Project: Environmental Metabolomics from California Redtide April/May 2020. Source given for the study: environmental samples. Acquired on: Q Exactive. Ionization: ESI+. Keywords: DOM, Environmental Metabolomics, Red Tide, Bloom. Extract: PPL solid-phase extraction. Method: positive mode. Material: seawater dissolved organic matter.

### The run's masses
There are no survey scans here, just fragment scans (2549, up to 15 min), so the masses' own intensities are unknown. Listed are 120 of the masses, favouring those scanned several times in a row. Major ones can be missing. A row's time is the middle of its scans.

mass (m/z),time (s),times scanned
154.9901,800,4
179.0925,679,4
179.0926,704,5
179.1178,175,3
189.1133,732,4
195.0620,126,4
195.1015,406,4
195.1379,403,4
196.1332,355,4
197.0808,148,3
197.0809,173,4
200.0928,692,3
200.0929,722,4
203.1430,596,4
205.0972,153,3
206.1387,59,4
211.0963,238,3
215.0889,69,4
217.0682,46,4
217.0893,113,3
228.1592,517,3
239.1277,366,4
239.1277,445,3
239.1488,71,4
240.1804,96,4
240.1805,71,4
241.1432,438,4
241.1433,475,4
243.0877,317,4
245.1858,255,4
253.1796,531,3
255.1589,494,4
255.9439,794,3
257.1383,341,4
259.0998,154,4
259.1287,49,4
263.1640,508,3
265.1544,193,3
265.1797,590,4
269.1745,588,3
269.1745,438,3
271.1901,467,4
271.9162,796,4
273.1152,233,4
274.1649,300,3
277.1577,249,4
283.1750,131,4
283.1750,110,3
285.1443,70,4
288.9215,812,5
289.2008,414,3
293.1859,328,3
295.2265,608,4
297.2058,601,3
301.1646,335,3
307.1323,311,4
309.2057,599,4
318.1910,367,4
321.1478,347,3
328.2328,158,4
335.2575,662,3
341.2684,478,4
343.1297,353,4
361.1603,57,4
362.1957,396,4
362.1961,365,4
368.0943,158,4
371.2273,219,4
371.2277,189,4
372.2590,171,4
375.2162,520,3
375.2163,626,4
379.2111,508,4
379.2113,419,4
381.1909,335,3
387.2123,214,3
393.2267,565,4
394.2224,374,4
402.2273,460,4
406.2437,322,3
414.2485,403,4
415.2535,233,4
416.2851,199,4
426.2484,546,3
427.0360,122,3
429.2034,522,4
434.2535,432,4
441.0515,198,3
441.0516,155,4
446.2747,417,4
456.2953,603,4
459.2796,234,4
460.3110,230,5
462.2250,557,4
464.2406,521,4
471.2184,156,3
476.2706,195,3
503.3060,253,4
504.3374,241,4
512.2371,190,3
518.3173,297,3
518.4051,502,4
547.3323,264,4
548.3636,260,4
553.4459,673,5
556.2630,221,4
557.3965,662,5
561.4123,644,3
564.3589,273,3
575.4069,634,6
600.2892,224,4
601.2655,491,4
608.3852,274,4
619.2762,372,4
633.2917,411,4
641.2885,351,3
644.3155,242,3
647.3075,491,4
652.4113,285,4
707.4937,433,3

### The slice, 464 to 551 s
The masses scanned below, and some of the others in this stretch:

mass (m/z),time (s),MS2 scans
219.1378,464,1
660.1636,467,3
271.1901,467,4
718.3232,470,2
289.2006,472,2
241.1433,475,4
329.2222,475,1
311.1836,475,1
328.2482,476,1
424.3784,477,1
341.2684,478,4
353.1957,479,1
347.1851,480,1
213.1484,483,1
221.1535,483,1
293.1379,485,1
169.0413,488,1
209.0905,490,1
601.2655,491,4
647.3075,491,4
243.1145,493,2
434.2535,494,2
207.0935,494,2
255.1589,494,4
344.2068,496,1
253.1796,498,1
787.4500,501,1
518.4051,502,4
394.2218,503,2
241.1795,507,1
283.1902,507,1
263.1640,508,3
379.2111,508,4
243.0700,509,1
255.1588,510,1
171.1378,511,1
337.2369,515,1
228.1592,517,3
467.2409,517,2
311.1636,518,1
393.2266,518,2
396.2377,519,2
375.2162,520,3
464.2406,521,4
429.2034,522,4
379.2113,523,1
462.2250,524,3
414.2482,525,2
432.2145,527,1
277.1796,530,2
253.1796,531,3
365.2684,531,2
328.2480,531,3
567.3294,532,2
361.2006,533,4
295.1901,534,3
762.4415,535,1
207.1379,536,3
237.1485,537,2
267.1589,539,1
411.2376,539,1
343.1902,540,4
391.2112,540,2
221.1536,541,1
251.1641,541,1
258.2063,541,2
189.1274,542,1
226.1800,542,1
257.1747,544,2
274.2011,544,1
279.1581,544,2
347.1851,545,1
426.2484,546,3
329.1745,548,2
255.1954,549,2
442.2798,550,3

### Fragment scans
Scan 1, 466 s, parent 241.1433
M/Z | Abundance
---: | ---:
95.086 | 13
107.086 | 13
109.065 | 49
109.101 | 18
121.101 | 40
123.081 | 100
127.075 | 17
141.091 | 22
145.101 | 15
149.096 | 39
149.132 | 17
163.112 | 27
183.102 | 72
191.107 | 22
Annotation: Composition C13H21O4+; not identified further.
Assigned peaks: m/z 95.086 C7H11+; m/z 107.086 C8H11+; m/z 109.065 C7H9O+; m/z 109.101 C8H13+; m/z 127.075 C7H11O2+; m/z 141.091 C8H13O2+; m/z 145.101 C11H13+; m/z 149.096 C10H13O+ loss of C3H8O3; m/z 149.132 C11H17+ loss of C2H4O4; m/z 163.112 C11H15O+ loss of C2H6O3; m/z 183.102 C10H15O3+ loss of C3H6O; m/z 191.107 C12H15O2+

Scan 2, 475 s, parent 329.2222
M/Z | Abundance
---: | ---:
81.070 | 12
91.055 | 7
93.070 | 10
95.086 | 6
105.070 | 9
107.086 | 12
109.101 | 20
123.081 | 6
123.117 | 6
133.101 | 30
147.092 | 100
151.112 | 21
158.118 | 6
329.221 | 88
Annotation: Tentative formulas, best first: C20H29N2O2+, score 0.65. Top candidate: [M+H]+ of C20H28N2O2. Under C20H29N2O2+: fragments: 158.118 C8H16NO2+, 151.112 C10H15O+, 147.092 C9H11N2+, 123.117 C9H15+, 109.101 C8H13+, 107.086 C8H11+, 105.070 C8H9+, 95.086 C7H11+, 93.070 C7H9+, 91.055 C7H7+, 81.070 C6H9+. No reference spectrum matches.

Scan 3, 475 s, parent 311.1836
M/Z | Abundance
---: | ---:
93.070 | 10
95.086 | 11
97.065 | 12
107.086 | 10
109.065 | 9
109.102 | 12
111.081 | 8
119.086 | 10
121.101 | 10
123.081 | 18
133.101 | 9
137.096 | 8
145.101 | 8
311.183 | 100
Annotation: Fragments with one fitting formula: 145.101 C11H13+, 137.096 C9H13O+, 119.086 C9H11+, 111.081 C7H11O+, 109.102 C8H13+, 109.065 C7H9O+, 107.086 C8H11+, 97.065 C6H9O+, 95.086 C7H11+, 93.070 C7H9+. No confident formula. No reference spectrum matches.

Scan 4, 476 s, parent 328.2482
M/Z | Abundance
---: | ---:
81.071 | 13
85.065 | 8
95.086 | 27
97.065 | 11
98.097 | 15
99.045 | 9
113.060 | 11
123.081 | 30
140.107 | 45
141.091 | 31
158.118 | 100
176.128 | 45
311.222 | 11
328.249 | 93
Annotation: Tentatively CC(C)CC1NC(=O)CCCCCCCC(C)OC(=O)CC1O or a related isomer (C18H33NO4, [M+H]+).
Assigned peaks: m/z 81.071 C6H9+; m/z 85.065 C5H9O+; m/z 95.086 C7H11+; m/z 97.065 C6H9O+; m/z 98.097 C6H12N+; m/z 99.045 C5H7O2+; m/z 113.060 C6H9O2+; m/z 140.107 C8H14NO+; m/z 141.091 C8H13O2+; m/z 158.118 C8H16NO2+; m/z 176.128 C8H18NO3+; m/z 311.222 C18H31O4+ loss of NH3; m/z 328.249 precursor

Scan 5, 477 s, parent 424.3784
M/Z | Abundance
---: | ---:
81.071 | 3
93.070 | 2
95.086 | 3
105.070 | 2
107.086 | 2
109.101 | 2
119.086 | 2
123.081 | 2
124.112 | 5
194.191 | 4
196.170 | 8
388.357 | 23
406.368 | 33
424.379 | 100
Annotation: Likely the lipid Cer 26:2;O2 (C26H49NO3, [M+H]+).
Assigned peaks: m/z 81.071 C6H9+; m/z 93.070 C7H9+; m/z 95.086 C7H11+; m/z 105.070 C8H9+; m/z 107.086 C8H11+; m/z 109.101 C8H13+; m/z 119.086 C9H11+; m/z 124.112 C8H14N+; m/z 194.191 C13H24N+; m/z 196.170 C12H22NO+; m/z 388.357 C26H46NO+ loss of 2 H2O; m/z 406.368 C26H48NO2+ loss of H2O; m/z 424.379 precursor

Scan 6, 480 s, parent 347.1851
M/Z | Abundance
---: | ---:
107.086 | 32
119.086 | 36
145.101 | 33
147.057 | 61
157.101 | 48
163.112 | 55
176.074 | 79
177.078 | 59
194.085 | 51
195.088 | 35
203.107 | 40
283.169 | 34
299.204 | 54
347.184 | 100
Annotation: Composition C20H27O5+; not identified further.
Assigned peaks: m/z 107.086 C8H11+; m/z 119.086 C9H11+; m/z 145.101 C11H13+; m/z 157.101 C12H13+; m/z 163.112 C11H15O+; m/z 203.107 C13H15O2+; m/z 283.169 C19H23O2+ loss of CH2O2 + H2O; m/z 347.184 precursor

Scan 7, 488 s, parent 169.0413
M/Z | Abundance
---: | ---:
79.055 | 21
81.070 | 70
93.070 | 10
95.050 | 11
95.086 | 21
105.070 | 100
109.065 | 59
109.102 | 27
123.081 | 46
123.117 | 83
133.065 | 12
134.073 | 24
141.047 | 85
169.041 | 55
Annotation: Ion C9H10ClO+, likely [M+H]+ of C9H9ClO; structure open.
Assigned peaks: m/z 79.055 C6H7+ loss of C3H3ClO; m/z 81.070 C6H9+ loss of C3HClO; m/z 93.070 C7H9+ loss of C2HClO; m/z 95.050 C6H7O+ loss of C3H3Cl; m/z 105.070 C8H9+ loss of CHClO; m/z 109.065 C7H9O+ loss of C2HCl; m/z 133.065 C9H9O+ loss of HCl; m/z 134.073 C9H10O+•; m/z 141.047 C8H10Cl+ loss of CO; m/z 169.041 precursor

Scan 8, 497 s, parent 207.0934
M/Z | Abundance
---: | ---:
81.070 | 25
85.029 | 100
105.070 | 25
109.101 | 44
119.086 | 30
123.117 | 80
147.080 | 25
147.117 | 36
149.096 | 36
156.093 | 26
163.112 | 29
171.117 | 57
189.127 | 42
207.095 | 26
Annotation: Composition C13H16Cl+; not identified further. Another ion of the same compound would help confirm this.
Assigned peaks: m/z 81.070 C6H9+; m/z 105.070 C8H9+; m/z 109.101 C8H13+ loss of C5H3Cl; m/z 119.086 C9H11+ loss of C4H5Cl; m/z 123.117 C9H15+ loss of C4HCl; m/z 147.117 C11H15+ loss of C2HCl; m/z 171.117 C13H15+ loss of HCl; m/z 207.095 precursor

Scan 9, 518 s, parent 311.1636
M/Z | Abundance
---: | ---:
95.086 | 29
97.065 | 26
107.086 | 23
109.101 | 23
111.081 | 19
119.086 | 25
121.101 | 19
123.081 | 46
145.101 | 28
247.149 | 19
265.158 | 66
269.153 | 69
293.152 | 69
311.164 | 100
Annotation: Composition C20H23O3+; not identified further.
Assigned peaks: m/z 95.086 C7H11+; m/z 97.065 C6H9O+; m/z 107.086 C8H11+; m/z 109.101 C8H13+; m/z 111.081 C7H11O+; m/z 119.086 C9H11+; m/z 145.101 C11H13+; m/z 265.158 C19H21O+ loss of CH2O2; m/z 269.153 C18H21O2+ loss of C2H2O; m/z 311.164 precursor

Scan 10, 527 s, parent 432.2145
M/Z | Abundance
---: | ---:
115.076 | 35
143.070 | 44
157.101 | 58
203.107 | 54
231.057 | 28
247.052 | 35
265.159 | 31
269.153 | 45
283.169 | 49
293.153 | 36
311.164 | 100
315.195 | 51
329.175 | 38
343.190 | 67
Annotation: Fragments with one fitting formula: 157.101 C12H13+, 143.070 C7H11O3+, 115.076 C6H11O2+. No confident formula. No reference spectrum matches.

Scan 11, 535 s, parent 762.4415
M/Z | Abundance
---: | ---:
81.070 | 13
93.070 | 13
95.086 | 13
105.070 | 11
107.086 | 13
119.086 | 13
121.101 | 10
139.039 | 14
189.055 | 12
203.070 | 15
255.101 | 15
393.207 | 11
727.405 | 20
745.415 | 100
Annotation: Tentative composition C41H64NO12+.
Assigned peaks: m/z 81.070 C6H9+; m/z 93.070 C7H9+; m/z 95.086 C7H11+; m/z 105.070 C8H9+; m/z 107.086 C8H11+; m/z 119.086 C9H11+; m/z 139.039 C7H7O3+; m/z 189.055 C11H9O3+; m/z 203.070 C12H11O3+; m/z 255.101 C16H15O3+; m/z 393.207 C25H29O4+; m/z 727.405 C41H59O11+ loss of H2O + NH3; m/z 745.415 C41H61O12+ loss of NH3

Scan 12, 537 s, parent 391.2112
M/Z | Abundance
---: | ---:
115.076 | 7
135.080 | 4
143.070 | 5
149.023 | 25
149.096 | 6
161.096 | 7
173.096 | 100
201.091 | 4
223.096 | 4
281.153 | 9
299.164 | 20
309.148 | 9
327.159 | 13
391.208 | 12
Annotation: Ion C22H31O6+, likely [M+H]+ of C22H30O6; structure open.
Assigned peaks: m/z 115.076 C6H11O2+; m/z 143.070 C7H11O3+; m/z 149.023 C8H5O3+; m/z 149.096 C10H13O+; m/z 161.096 C11H13O+; m/z 173.096 C12H13O+; m/z 281.153 C19H21O2+; m/z 299.164 C19H23O3+ loss of C3H8O3; m/z 309.148 C20H21O3+; m/z 327.159 C20H23O4+; m/z 391.208 precursor

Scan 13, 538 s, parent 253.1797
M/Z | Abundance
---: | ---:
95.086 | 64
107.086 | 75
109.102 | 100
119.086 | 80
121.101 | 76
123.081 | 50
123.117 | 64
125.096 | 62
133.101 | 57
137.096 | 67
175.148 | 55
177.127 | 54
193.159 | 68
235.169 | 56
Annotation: Ion C15H25O3+, likely [M+H]+ of C15H24O3; structure open.
Assigned peaks: m/z 95.086 C7H11+; m/z 107.086 C8H11+; m/z 109.102 C8H13+; m/z 119.086 C9H11+; m/z 123.117 C9H15+; m/z 125.096 C8H13O+; m/z 137.096 C9H13O+; m/z 175.148 C13H19+ loss of C2H6O3; m/z 177.127 C12H17O+ loss of C3H8O2; m/z 193.159 C13H21O+ loss of C2H4O2; m/z 235.169 C15H23O2+ loss of H2O

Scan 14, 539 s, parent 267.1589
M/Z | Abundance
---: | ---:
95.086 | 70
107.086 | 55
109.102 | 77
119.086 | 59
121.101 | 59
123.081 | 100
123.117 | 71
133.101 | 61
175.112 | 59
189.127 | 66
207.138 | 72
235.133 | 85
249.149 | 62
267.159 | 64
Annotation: Composition C15H23O4+; not identified further.
Assigned peaks: m/z 95.086 C7H11+; m/z 107.086 C8H11+; m/z 109.102 C8H13+; m/z 119.086 C9H11+; m/z 123.117 C9H15+; m/z 175.112 C12H15O+ loss of C3H8O3; m/z 189.127 C13H17O+ loss of C2H6O3; m/z 207.138 C13H19O2+ loss of C2H4O2; m/z 235.133 C14H19O3+ loss of CH4O; m/z 249.149 C15H21O3+ loss of H2O; m/z 267.159 precursor

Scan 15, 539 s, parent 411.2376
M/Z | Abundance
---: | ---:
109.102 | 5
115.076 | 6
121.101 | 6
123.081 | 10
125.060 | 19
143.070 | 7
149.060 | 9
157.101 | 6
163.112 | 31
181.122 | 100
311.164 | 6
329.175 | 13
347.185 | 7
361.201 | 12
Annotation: Ion C22H35O7+, likely [M+H]+ of C22H34O7; structure open.
Assigned peaks: m/z 109.102 C8H13+; m/z 115.076 C6H11O2+; m/z 125.060 C7H9O2+; m/z 143.070 C7H11O3+; m/z 149.060 C9H9O2+; m/z 157.101 C12H13+; m/z 163.112 C11H15O+; m/z 181.122 C11H17O2+; m/z 311.164 C20H23O3+; m/z 329.175 C20H25O4+; m/z 347.185 C20H27O5+; m/z 361.201 C21H29O5+

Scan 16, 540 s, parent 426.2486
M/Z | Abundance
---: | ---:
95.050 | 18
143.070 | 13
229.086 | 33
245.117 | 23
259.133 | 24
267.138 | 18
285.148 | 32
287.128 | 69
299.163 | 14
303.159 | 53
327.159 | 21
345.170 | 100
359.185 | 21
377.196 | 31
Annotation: Ion C22H36NO7+, likely [M+NH4]+ of C22H32O7; structure open.
Assigned peaks: m/z 95.050 C6H7O+; m/z 143.070 C7H11O3+; m/z 229.086 C14H13O3+; m/z 327.159 C20H23O4+; m/z 345.170 C20H25O5+; m/z 359.185 C21H27O5+; m/z 377.196 C21H29O6+

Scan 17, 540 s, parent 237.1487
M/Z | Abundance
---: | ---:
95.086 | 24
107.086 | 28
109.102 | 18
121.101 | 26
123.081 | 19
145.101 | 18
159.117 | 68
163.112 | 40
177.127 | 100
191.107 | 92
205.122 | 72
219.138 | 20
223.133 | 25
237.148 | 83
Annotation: Ion C14H21O3+, likely [M+H]+ of C14H20O3; structure open.
Assigned peaks: m/z 95.086 C7H11+; m/z 107.086 C8H11+; m/z 109.102 C8H13+; m/z 145.101 C11H13+ loss of C3H8O3; m/z 159.117 C12H15+ loss of C2H6O3; m/z 163.112 C11H15O+ loss of C3H6O2; m/z 177.127 C12H17O+ loss of C2H4O2; m/z 191.107 C12H15O2+ loss of C2H6O; m/z 205.122 C13H17O2+ loss of CH4O; m/z 219.138 C14H19O2+ loss of H2O; m/z 223.133 C13H19O3+ loss of CH2; m/z 237.148 precursor

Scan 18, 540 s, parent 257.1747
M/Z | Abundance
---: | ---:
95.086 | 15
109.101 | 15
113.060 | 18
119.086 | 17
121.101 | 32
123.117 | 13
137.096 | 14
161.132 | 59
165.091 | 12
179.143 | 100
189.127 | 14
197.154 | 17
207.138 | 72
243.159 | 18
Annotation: Composition C14H25O4+; not identified further.
Assigned peaks: m/z 95.086 C7H11+; m/z 109.101 C8H13+; m/z 113.060 C6H9O2+; m/z 119.086 C9H11+; m/z 123.117 C9H15+; m/z 137.096 C9H13O+; m/z 161.132 C12H17+; m/z 179.143 C12H19O+ loss of C2H6O3; m/z 189.127 C13H17O+; m/z 197.154 C12H21O2+ loss of C2H4O2; m/z 207.138 C13H19O2+; m/z 243.159 C13H23O4+ loss of CH2

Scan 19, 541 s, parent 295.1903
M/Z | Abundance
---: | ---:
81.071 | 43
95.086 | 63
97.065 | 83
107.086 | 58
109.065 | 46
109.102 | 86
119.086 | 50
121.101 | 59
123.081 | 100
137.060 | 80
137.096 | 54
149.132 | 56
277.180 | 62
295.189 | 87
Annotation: Composition C17H27O4+; not identified further.
Assigned peaks: m/z 81.071 C6H9+; m/z 95.086 C7H11+; m/z 97.065 C6H9O+; m/z 107.086 C8H11+; m/z 109.065 C7H9O+; m/z 109.102 C8H13+; m/z 119.086 C9H11+; m/z 137.060 C8H9O2+; m/z 137.096 C9H13O+; m/z 149.132 C11H17+; m/z 277.180 C17H25O3+ loss of H2O; m/z 295.189 precursor

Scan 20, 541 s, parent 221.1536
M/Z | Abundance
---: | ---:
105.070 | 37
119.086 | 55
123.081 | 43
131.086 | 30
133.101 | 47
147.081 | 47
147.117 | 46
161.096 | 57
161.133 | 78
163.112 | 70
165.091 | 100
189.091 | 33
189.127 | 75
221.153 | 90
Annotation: Composition C14H21O2+; not identified further.
Assigned peaks: m/z 105.070 C8H9+; m/z 119.086 C9H11+; m/z 131.086 C10H11+ loss of C4H10O2; m/z 147.081 C10H11O+ loss of C4H10O; m/z 147.117 C11H15+ loss of C3H6O2; m/z 161.096 C11H13O+ loss of C3H8O; m/z 161.133 C12H17+ loss of C2H4O2; m/z 163.112 C11H15O+ loss of C3H6O; m/z 165.091 C10H13O2+ loss of C4H8; m/z 189.127 C13H17O+ loss of CH4O; m/z 221.153 precursor

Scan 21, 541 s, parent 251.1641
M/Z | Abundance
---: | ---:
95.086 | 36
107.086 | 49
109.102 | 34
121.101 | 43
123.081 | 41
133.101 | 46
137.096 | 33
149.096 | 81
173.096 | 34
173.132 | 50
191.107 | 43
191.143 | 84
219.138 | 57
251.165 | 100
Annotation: Level 3: related to the [M+H-H2O]+ ion of artemisinin, CC1CCC2C(C)C(=O)OC3OC4(C)CCC1C32OO4, with +H2 -O (-13.9793 Da). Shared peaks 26, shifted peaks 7. That gives C15H23O3+. The formula is firmer than the structure.
Assigned peaks: m/z 95.086 C7H11+; m/z 107.086 C8H11+; m/z 109.102 C8H13+; m/z 137.096 C9H13O+; m/z 149.096 C10H13O+; m/z 173.096 C12H13O+; m/z 173.132 C13H17+ loss of C2H6O3; m/z 191.107 C12H15O2+ loss of C3H8O; m/z 191.143 C13H19O+ loss of C2H4O2; m/z 219.138 C14H19O2+ loss of CH4O; m/z 251.165 precursor

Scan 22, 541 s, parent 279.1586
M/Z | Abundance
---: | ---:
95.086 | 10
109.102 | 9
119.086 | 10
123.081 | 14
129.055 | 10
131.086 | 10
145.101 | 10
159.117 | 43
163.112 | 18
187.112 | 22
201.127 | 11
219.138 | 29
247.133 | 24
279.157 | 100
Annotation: Level 3: related to the [M+H]+ ion of 3a-hydroxy-3,5a,9-trimethyl-3,4,5,6,7,9b-hexahydrobenzo[g][1]benzofuran-2,8-dione, CC1=C2C3OC(=O)C(C)C3(O)CCC2(C)CCC1=O, with +CH2 (+14.0157 Da). 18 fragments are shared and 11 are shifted. Formula C16H22O4, [M+H]+. Treat the relationship as a lead only.
Assigned peaks: m/z 95.086 C7H11+; m/z 109.102 C8H13+; m/z 119.086 C9H11+; m/z 131.086 C10H11+; m/z 145.101 C11H13+; m/z 159.117 C12H15+; m/z 163.112 C11H15O+; m/z 187.112 C13H15O+ loss of C3H8O3; m/z 201.127 C14H17O+ loss of C2H6O3; m/z 219.138 C14H19O2+ loss of C2H4O2; m/z 247.133 C15H19O3+ loss of CH4O; m/z 279.157 precursor

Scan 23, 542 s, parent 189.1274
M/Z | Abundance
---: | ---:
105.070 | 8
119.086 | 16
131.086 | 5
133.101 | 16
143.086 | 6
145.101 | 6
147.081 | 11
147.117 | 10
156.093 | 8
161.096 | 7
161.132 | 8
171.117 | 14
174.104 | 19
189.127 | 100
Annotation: Composition C13H17O+; not identified further.
Assigned peaks: m/z 105.070 C8H9+ loss of C5H8O; m/z 119.086 C9H11+ loss of C4H6O; m/z 131.086 C10H11+ loss of C3H6O; m/z 143.086 C11H11+ loss of C2H6O; m/z 145.101 C11H13+ loss of C2H4O; m/z 147.081 C10H11O+ loss of C3H6; m/z 147.117 C11H15+ loss of C2H2O; m/z 156.093 C12H12+•; m/z 161.096 C11H13O+ loss of C2H4; m/z 161.132 C12H17+ loss of CO; m/z 171.117 C13H15+ loss of H2O; m/z 174.104 C12H14O+•; m/z 189.127 precursor

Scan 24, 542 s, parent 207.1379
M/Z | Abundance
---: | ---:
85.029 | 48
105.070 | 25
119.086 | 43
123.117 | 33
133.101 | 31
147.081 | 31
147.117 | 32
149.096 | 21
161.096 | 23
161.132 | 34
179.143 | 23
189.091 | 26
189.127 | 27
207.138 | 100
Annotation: Composition C13H19O2+; not identified further.
Assigned peaks: m/z 85.029 C4H5O2+; m/z 105.070 C8H9+; m/z 119.086 C9H11+ loss of C4H8O2; m/z 123.117 C9H15+ loss of C4H4O2; m/z 147.081 C10H11O+ loss of C3H8O; m/z 147.117 C11H15+ loss of C2H4O2; m/z 149.096 C10H13O+ loss of C3H6O; m/z 161.096 C11H13O+ loss of C2H6O; m/z 161.132 C12H17+ loss of CH2O2; m/z 179.143 C12H19O+ loss of CO; m/z 189.127 C13H17O+ loss of H2O; m/z 207.138 precursor

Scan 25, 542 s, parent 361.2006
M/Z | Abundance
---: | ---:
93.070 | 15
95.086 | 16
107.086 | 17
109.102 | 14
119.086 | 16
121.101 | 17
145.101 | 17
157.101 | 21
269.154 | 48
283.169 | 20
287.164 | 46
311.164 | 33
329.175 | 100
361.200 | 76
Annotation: Composition C21H29O5+; not identified further.
Assigned peaks: m/z 93.070 C7H9+; m/z 95.086 C7H11+; m/z 107.086 C8H11+; m/z 109.102 C8H13+; m/z 119.086 C9H11+; m/z 145.101 C11H13+; m/z 157.101 C12H13+; m/z 269.154 C18H21O2+ loss of C3H8O3; m/z 283.169 C19H23O2+ loss of C2H6O3; m/z 287.164 C18H23O3+ loss of C3H6O2; m/z 311.164 C20H23O3+; m/z 329.175 C20H25O4+ loss of CH4O; m/z 361.200 precursor

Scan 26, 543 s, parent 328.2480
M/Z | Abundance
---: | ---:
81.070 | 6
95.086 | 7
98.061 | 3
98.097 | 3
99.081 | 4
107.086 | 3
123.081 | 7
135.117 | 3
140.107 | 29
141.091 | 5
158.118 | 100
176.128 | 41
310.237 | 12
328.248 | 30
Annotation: Level 3: C18H33NO4 | [M+H]+ | CC(C)CC1NC(=O)CCCCCCCC(C)OC(=O)CC1O or isomer.
Assigned peaks: m/z 107.086 C8H11+; m/z 135.117 C10H15+; m/z 140.107 C8H14NO+; m/z 158.118 C8H16NO2+; m/z 176.128 C8H18NO3+; m/z 310.237 C18H32NO3+ loss of H2O; m/z 328.248 precursor

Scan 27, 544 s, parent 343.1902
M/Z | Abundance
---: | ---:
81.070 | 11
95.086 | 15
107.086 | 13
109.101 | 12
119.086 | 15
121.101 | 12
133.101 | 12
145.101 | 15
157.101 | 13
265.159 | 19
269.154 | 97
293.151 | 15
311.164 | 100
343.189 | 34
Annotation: Composition C21H27O4+; not identified further.
Assigned peaks: m/z 81.070 C6H9+; m/z 95.086 C7H11+; m/z 107.086 C8H11+; m/z 109.101 C8H13+; m/z 119.086 C9H11+; m/z 145.101 C11H13+; m/z 157.101 C12H13+; m/z 265.159 C19H21O+ loss of C2H6O3; m/z 269.154 C18H21O2+ loss of C3H6O2; m/z 311.164 C20H23O3+ loss of CH4O; m/z 343.189 precursor

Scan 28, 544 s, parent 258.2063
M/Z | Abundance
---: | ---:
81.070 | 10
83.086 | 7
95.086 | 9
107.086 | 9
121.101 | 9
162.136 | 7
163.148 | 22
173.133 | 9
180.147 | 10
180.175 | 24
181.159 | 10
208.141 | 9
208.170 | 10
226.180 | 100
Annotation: Ion C14H28NO3+, likely [M+H]+ of C14H27NO3; structure open. Class: Fatty Acyls.
Assigned peaks: m/z 81.070 C6H9+; m/z 83.086 C6H11+; m/z 95.086 C7H11+; m/z 107.086 C8H11+; m/z 163.148 C12H19+; m/z 173.133 C13H17+; m/z 180.175 C12H22N+ loss of C2H6O3; m/z 181.159 C12H21O+ loss of C2H7NO2; m/z 208.170 C13H22NO+; m/z 226.180 C13H24NO2+ loss of CH4O
Structure candidates for C14H27NO3 [M+H]+, most likely first: 0.09 COC(=O)CCCCCCCCCCCC(N)=O (in silico); 0.03 14-amino-14-oxotetradecanoic acid, NC(=O)CCCCCCCCCCCCC(=O)O (in silico); 0.88 other

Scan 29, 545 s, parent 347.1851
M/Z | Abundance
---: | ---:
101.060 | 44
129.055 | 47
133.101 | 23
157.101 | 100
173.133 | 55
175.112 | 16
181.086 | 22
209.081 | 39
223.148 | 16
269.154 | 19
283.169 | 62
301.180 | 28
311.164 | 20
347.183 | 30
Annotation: Composition C20H27O5+; not identified further.
Assigned peaks: m/z 101.060 C5H9O2+; m/z 129.055 C6H9O3+; m/z 157.101 C12H13+; m/z 173.133 C13H17+; m/z 175.112 C12H15O+; m/z 181.086 C10H13O3+; m/z 209.081 C11H13O4+; m/z 223.148 C17H19+; m/z 269.154 C18H21O2+ loss of C2H6O3; m/z 283.169 C19H23O2+ loss of CH2O2 + H2O; m/z 301.180 C19H25O3+ loss of CH2O2; m/z 311.164 C20H23O3+ loss of 2 H2O; m/z 347.183 precursor

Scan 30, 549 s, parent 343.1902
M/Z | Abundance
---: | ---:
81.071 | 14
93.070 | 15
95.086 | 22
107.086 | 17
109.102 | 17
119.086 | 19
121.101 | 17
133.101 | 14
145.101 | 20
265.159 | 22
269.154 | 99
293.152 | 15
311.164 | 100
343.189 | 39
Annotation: Composition C21H27O4+; not identified further.
Assigned peaks: m/z 93.070 C7H9+; m/z 95.086 C7H11+; m/z 107.086 C8H11+; m/z 109.102 C8H13+; m/z 119.086 C9H11+; m/z 145.101 C11H13+; m/z 265.159 C19H21O+ loss of C2H6O3; m/z 269.154 C18H21O2+ loss of C3H6O2; m/z 311.164 C20H23O3+ loss of CH4O; m/z 343.189 precursor

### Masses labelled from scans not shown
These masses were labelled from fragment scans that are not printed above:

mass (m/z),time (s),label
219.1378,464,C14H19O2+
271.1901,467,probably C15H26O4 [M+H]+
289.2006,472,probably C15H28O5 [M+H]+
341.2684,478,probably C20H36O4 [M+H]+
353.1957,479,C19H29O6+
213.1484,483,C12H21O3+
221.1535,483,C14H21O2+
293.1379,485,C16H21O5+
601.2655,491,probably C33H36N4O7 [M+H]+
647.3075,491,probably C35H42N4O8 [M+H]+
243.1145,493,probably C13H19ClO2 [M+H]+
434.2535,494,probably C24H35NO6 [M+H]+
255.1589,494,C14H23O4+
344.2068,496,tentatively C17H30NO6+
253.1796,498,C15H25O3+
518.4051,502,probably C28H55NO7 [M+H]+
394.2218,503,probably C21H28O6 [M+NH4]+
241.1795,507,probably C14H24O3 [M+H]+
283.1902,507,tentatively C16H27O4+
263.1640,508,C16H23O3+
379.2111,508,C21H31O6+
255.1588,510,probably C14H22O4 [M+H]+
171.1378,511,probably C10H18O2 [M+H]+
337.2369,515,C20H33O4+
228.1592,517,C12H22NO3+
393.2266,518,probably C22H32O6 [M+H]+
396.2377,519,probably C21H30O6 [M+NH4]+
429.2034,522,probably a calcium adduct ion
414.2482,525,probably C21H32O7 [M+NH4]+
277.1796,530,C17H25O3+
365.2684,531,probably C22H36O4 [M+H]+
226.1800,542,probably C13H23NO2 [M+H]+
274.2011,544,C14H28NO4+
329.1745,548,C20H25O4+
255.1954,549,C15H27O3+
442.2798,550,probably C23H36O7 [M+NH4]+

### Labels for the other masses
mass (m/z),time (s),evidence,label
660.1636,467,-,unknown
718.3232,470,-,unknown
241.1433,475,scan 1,C13H21O4+
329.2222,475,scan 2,unknown
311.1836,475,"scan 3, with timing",probably [M+Na]+ of the molecule that gives 289.2006 (C15H28O5)
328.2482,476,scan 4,"tentatively CC(C)CC1NC(=O)CCCCCCCC(C)OC(=O)CC1O or an isomer, C18H33NO4 [M+H]+"
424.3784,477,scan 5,"likely Cer 26:2;O2, C26H49NO3 [M+H]+"
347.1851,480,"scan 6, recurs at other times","C20H27O5+ (perhaps background, or a peak's tail)"
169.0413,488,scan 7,probably C9H9ClO [M+H]+
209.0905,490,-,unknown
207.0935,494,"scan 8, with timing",probably [M+H-2H2O]+ of the molecule that gives 243.1145 (C13H19ClO2)
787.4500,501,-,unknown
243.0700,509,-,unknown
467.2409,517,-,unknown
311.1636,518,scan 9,C20H23O3+
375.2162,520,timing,probably [M+H-H2O]+ of the molecule that gives 393.2266 (C22H32O6)
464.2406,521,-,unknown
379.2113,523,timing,probably [M+H]+ of the molecule that gives 396.2377 (C21H30O6)
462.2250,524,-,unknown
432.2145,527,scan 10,unknown
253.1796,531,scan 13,probably C15H24O3 [M+H]+
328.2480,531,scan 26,"tentatively CC(C)CC1NC(=O)CCCCCCCC(C)OC(=O)CC1O or an isomer, C18H33NO4 [M+H]+"
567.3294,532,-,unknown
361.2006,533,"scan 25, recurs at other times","C21H29O5+ (perhaps background, or a peak's tail)"
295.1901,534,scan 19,C17H27O4+
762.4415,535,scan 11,tentatively C41H64NO12+
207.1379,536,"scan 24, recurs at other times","C13H19O2+ (perhaps background, or a peak's tail)"
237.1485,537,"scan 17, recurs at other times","probably C14H20O3 [M+H]+ (perhaps background, or a peak's tail)"
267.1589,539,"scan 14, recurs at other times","C15H23O4+ (perhaps background, or a peak's tail)"
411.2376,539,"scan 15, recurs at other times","probably C22H34O7 [M+H]+ (perhaps background, or a peak's tail)"
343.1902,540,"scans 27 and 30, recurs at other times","C21H27O4+ (perhaps background, or a peak's tail)"
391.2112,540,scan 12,probably C22H30O6 [M+H]+
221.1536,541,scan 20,C14H21O2+
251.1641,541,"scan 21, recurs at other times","C15H23O3+ (perhaps background, or a peak's tail)"
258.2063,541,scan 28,probably C14H27NO3 [M+H]+
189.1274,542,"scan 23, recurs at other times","C13H17O+ (perhaps background, or a peak's tail)"
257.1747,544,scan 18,C14H25O4+
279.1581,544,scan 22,probably C16H22O4 [M+H]+
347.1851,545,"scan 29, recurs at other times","C20H27O5+ (perhaps background, or a peak's tail)"
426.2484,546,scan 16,probably C22H32O7 [M+NH4]+

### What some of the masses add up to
- At 472 s, 2 masses probably come from one molecule, C15H28O5: 289.2006 [M+H]+ and 311.1836 [M+Na]+.
- At 493 s, 2 masses probably come from one molecule, C13H19ClO2: 243.1145 [M+H]+ and 207.0935 [M+H-2H2O]+.
- At 518 s, 2 masses probably come from one molecule, C22H32O6: 393.2266 [M+H]+ and 375.2162 [M+H-H2O]+.
- At 519 s, 2 masses probably come from one molecule, C21H30O6: 396.2377 [M+NH4]+ and 379.2113 [M+H]+.